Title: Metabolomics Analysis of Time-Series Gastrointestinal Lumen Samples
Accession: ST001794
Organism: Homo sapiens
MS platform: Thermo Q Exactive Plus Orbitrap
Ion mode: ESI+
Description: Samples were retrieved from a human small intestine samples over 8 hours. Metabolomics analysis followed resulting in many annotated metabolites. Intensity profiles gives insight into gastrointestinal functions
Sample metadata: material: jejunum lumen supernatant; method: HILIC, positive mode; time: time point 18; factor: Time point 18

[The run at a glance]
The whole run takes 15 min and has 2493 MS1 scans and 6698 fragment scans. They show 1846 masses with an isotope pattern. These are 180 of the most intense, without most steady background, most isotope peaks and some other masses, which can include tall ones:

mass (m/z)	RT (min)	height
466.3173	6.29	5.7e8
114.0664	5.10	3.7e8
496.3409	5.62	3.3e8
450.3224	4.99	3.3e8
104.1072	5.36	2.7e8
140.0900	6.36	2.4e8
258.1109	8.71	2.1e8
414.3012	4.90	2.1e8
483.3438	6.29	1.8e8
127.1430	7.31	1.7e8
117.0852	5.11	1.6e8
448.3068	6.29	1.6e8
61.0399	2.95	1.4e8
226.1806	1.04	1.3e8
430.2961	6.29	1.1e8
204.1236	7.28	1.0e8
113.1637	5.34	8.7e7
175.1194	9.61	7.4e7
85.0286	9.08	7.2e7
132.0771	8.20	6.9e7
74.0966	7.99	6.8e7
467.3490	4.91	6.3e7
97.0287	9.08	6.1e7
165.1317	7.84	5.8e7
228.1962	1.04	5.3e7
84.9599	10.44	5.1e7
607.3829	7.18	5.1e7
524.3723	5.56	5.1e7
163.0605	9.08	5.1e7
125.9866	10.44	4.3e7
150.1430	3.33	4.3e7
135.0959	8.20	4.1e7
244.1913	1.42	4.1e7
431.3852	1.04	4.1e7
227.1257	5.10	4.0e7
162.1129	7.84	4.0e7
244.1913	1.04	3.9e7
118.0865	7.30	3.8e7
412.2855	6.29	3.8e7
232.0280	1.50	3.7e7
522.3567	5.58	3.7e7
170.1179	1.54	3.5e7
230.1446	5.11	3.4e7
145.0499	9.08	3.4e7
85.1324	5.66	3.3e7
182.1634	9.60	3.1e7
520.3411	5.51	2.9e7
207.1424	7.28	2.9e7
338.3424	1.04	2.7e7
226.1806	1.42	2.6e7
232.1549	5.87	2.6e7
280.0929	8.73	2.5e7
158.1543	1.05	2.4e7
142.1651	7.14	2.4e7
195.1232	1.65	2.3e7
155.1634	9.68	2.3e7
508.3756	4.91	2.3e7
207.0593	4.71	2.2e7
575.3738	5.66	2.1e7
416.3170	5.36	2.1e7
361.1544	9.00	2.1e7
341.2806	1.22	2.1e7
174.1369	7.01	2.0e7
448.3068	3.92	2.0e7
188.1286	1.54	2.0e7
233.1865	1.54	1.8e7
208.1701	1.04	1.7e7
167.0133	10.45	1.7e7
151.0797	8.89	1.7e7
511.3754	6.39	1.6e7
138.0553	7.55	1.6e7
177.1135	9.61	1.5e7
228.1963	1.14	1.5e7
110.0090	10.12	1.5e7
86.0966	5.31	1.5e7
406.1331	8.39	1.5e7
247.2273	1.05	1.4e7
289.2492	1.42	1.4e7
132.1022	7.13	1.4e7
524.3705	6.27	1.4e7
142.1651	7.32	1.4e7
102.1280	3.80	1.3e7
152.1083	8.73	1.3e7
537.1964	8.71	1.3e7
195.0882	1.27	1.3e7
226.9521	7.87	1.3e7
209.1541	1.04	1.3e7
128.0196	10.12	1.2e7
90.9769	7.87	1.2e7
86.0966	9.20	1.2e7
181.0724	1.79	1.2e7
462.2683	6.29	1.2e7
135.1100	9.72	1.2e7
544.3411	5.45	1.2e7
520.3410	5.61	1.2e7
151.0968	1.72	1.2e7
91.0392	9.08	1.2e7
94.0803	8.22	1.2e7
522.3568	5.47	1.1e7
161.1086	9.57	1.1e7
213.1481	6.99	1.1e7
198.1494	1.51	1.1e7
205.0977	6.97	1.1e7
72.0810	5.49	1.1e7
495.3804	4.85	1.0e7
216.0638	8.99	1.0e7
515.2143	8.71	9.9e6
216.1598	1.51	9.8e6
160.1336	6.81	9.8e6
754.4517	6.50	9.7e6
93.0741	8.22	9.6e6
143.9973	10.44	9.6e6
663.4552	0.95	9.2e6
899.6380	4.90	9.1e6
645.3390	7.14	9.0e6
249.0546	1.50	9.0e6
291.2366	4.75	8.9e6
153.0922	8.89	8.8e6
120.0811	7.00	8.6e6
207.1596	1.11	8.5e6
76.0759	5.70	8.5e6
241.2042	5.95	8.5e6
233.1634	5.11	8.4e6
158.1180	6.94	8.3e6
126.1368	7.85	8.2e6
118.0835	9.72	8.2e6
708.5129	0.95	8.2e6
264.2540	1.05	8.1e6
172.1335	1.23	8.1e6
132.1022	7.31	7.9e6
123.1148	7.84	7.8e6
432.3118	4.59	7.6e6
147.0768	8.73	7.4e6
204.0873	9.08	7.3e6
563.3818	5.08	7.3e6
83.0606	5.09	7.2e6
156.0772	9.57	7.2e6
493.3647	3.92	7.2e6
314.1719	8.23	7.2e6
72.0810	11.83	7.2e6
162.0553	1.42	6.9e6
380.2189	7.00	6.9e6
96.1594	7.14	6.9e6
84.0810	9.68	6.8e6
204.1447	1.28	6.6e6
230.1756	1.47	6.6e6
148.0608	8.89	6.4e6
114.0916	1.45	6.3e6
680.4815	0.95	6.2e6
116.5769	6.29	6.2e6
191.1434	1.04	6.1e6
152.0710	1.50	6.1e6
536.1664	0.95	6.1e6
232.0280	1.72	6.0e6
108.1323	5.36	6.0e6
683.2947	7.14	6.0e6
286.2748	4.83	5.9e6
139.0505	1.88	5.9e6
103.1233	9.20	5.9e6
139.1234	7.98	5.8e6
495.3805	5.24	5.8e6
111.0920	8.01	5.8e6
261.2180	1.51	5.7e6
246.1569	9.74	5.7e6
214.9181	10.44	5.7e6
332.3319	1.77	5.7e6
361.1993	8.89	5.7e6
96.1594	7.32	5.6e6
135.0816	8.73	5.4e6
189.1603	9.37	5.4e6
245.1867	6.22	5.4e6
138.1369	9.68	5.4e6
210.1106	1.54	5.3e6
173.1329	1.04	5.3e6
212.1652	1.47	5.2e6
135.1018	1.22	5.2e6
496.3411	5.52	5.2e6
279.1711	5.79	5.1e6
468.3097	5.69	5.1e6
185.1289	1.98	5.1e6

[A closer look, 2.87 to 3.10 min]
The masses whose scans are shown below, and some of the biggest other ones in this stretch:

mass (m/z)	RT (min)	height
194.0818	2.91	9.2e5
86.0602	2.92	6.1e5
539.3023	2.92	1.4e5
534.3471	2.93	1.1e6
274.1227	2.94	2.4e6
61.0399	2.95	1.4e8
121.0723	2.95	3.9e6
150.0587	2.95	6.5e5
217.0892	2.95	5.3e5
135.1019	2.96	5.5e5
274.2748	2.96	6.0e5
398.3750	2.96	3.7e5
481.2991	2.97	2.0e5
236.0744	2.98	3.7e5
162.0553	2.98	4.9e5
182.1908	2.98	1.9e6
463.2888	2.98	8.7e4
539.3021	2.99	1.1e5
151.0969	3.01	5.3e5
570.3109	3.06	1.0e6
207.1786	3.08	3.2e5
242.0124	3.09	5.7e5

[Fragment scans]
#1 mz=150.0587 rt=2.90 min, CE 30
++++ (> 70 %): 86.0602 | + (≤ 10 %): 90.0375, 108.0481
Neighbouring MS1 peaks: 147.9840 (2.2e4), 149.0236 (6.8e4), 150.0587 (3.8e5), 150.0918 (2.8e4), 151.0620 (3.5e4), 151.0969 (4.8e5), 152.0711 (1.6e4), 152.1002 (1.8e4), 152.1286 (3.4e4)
Likely formula C5H11NO2S ([M+H]+, ion C5H12NO2S+). (p = 0.99).
Peaks:
86.0602 C4H8NO+ (CH4OS lost)
90.0375 C3H8NS+ (C2H4O2 lost)

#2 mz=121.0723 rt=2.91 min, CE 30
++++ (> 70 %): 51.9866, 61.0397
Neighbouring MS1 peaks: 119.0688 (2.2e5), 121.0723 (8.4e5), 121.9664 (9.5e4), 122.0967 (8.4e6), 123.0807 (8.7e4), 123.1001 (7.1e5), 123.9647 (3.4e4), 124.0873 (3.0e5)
The ion is C2H9N4O2+. This scan alone may not settle the call. (p = 0.96)

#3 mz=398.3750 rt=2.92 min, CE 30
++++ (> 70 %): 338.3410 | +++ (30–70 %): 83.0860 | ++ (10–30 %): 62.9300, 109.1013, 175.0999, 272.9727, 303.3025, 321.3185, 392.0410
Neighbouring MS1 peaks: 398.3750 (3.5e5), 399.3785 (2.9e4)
Low-mass fragments fit 109.1013 C8H13+, 83.0860 C6H11+. No confident formula. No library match.

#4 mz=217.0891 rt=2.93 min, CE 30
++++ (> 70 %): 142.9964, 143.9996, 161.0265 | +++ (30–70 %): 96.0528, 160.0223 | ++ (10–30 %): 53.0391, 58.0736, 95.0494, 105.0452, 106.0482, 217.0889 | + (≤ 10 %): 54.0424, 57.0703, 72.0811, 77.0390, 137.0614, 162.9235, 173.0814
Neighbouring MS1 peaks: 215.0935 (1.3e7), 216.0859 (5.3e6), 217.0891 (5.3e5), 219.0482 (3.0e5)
Probably not a sample metabolite as such: magnesium adduct ion, MgC4H16N3O4Na+. (p = 0.55)

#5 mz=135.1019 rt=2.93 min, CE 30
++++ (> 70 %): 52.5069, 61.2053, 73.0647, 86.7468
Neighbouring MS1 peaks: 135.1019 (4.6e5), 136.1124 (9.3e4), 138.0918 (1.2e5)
The ion is C6H15O3+. This scan alone may not settle the call. Much of the strong signal is not assigned to this ion.

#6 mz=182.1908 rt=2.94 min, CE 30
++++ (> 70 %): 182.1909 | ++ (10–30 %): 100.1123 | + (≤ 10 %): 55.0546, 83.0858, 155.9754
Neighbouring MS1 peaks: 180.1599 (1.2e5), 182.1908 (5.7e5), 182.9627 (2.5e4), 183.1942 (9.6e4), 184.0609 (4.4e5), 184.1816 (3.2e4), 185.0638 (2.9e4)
The ion is C12H24N+. (p = 1.00).
Peaks:
55.0546 C4H7+ (C8H17N lost)
83.0858 C6H11+ (C6H13N lost)
100.1123 C6H14N+ (C6H10 lost)
182.1909 C12H24N+ (precursor)

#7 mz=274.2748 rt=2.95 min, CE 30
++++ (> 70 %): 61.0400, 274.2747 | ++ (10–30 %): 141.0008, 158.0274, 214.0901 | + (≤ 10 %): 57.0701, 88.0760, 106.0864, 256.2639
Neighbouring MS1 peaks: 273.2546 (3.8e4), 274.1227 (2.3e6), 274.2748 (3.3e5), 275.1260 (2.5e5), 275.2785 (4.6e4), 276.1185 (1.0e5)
The ion is C16H36NO2+. Much of the strong signal is not assigned to this ion. The spectrum may be mixed.

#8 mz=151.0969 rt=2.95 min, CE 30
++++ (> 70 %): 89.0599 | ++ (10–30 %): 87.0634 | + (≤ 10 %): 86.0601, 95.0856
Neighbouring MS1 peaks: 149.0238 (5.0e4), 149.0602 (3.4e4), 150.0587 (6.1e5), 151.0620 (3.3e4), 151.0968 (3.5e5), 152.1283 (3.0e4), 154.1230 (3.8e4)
Likely formula C6H14O4 ([M+H]+, ion C6H15O4+). (p = 0.77).
Chance of each structure for C6H14O4 [M+H]+:
0.35 Triethylene glycol, OCCOCCOCCO
0.65 something else
Peaks:
89.0599 C4H9O2+ (C2H6O2 lost)

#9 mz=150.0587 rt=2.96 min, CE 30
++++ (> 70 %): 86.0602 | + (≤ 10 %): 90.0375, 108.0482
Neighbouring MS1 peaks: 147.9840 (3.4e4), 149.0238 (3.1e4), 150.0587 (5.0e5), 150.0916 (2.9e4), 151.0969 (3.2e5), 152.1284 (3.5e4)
Likely formula C5H11NO2S ([M+H]+, ion C5H12NO2S+). (p = 0.99).
Peaks:
86.0602 C4H8NO+ (CH4OS lost)
90.0375 C3H8NS+ (C2H4O2 lost)

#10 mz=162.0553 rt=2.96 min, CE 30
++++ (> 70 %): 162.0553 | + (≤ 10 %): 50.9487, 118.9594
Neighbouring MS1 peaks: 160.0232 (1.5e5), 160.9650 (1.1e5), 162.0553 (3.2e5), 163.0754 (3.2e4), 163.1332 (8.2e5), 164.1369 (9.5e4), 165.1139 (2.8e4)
Best ion formula, uncertain: C9H8NO2+. May be an in-source fragment.

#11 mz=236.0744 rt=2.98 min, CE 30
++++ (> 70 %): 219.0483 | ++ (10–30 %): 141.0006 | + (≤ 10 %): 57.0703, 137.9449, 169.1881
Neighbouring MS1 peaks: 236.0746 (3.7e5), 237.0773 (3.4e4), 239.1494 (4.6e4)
Likely Diphenylsulfone, O=S(=O)(c1ccccc1)c1ccccc1 (C12H10O2S, [M+NH4]+). This scan alone may not settle the call. (p = 0.89).
Chance of each structure for C12H10O2S [M+NH4]+:
0.89 Diphenylsulfone, O=S(=O)(c1ccccc1)c1ccccc1
0.11 something else
Peaks:
57.0703 C4H9+ (C8H5NO2S lost)
141.0006 C6H5O2S+ (piece *S(=O)(=O)c1ccccc1)
219.0483 C12H11O2S+ (NH3 lost)

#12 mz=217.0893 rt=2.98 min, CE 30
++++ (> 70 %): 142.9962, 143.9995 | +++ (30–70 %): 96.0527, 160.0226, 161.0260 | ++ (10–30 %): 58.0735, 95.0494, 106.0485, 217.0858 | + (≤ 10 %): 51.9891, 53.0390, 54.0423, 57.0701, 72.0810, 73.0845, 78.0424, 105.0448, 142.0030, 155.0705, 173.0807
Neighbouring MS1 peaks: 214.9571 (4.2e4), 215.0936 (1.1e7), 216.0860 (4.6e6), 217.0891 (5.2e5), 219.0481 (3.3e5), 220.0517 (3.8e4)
Probably not a sample metabolite as such: magnesium adduct ion, MgC4H16N3O4Na+. (p = 0.55)

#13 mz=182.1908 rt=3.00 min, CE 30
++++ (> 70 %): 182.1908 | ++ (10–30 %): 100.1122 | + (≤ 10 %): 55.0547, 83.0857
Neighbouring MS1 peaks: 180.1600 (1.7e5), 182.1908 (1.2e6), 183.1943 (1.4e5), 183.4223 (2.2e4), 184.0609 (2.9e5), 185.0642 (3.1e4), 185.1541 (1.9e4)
The ion is C12H24N+. (p = 1.00).
Peaks:
55.0547 C4H7+ (C8H17N lost)
83.0857 C6H11+ (C6H13N lost)
100.1122 C6H14N+ (C6H10 lost)
182.1908 C12H24N+ (precursor)

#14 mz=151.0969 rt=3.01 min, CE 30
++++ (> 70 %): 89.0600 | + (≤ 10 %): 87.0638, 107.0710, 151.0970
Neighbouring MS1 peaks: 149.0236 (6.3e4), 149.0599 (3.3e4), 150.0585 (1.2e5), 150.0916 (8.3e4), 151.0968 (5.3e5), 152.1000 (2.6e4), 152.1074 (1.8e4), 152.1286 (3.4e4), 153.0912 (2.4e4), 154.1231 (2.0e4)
Likely formula C6H14O4 ([M+H]+, ion C6H15O4+). (p = 0.77).
Chance of each structure for C6H14O4 [M+H]+:
0.39 Triethylene glycol, OCCOCCOCCO
0.61 something else
Peaks:
89.0600 C4H9O2+ (C2H6O2 lost)
151.0970 C6H15O4+ (precursor)

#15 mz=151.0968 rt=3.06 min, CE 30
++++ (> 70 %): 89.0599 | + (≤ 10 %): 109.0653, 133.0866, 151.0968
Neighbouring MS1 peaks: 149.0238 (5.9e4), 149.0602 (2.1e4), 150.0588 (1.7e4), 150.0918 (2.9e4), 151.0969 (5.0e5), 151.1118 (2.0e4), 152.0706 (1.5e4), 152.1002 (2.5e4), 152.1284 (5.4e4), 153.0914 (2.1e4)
Likely formula C6H14O4 ([M+H]+, ion C6H15O4+). (p = 0.77).
Chance of each structure for C6H14O4 [M+H]+:
0.38 Triethylene glycol, OCCOCCOCCO
0.62 something else
Peaks:
89.0599 C4H9O2+ (C2H6O2 lost)
151.0968 C6H15O4+ (precursor)

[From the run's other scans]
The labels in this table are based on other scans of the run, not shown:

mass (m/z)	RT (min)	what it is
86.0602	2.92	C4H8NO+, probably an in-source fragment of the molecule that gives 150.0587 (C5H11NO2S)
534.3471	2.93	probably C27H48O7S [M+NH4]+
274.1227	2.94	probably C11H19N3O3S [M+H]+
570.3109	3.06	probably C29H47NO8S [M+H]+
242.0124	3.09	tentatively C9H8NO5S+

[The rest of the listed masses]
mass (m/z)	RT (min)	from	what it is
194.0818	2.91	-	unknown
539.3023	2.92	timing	probably [M+Na]+ of the molecule that gives 534.3471 (C27H48O7S)
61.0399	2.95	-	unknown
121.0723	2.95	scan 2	probably C2H9N4O2+
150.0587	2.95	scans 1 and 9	probably C5H11NO2S [M+H]+
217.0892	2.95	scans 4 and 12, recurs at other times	probably a magnesium adduct ion (perhaps background, or a peak's tail)
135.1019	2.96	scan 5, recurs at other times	probably C6H15O3+ (the spectrum may be mixed) (perhaps background, or a peak's tail)
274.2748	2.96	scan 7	probably C16H36NO2+ (the spectrum may be mixed)
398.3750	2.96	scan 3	unknown
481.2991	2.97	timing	probably [M+H-2H2O]+ of the molecule that gives 534.3471 (C27H48O7S)
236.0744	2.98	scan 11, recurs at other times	likely Diphenylsulfone, C12H10O2S [M+NH4]+, usually a lab contaminant (perhaps background, or a peak's tail)
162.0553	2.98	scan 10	tentatively C9H8NO2+
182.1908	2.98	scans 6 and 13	C12H24N+
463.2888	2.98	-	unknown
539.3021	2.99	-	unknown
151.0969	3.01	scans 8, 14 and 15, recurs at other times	probably C6H14O4 [M+H]+ (perhaps background, or a peak's tail)
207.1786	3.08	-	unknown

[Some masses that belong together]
- At 2.93 min, 3 masses probably come from one molecule, C27H48O7S: 534.3471 [M+NH4]+, 539.3023 [M+Na]+ and 481.2991 [M+H-2H2O]+.
- At 2.95 min, 2 masses probably come from one molecule, C5H11NO2S: 150.0587 [M+H]+ and 86.0602 fragment.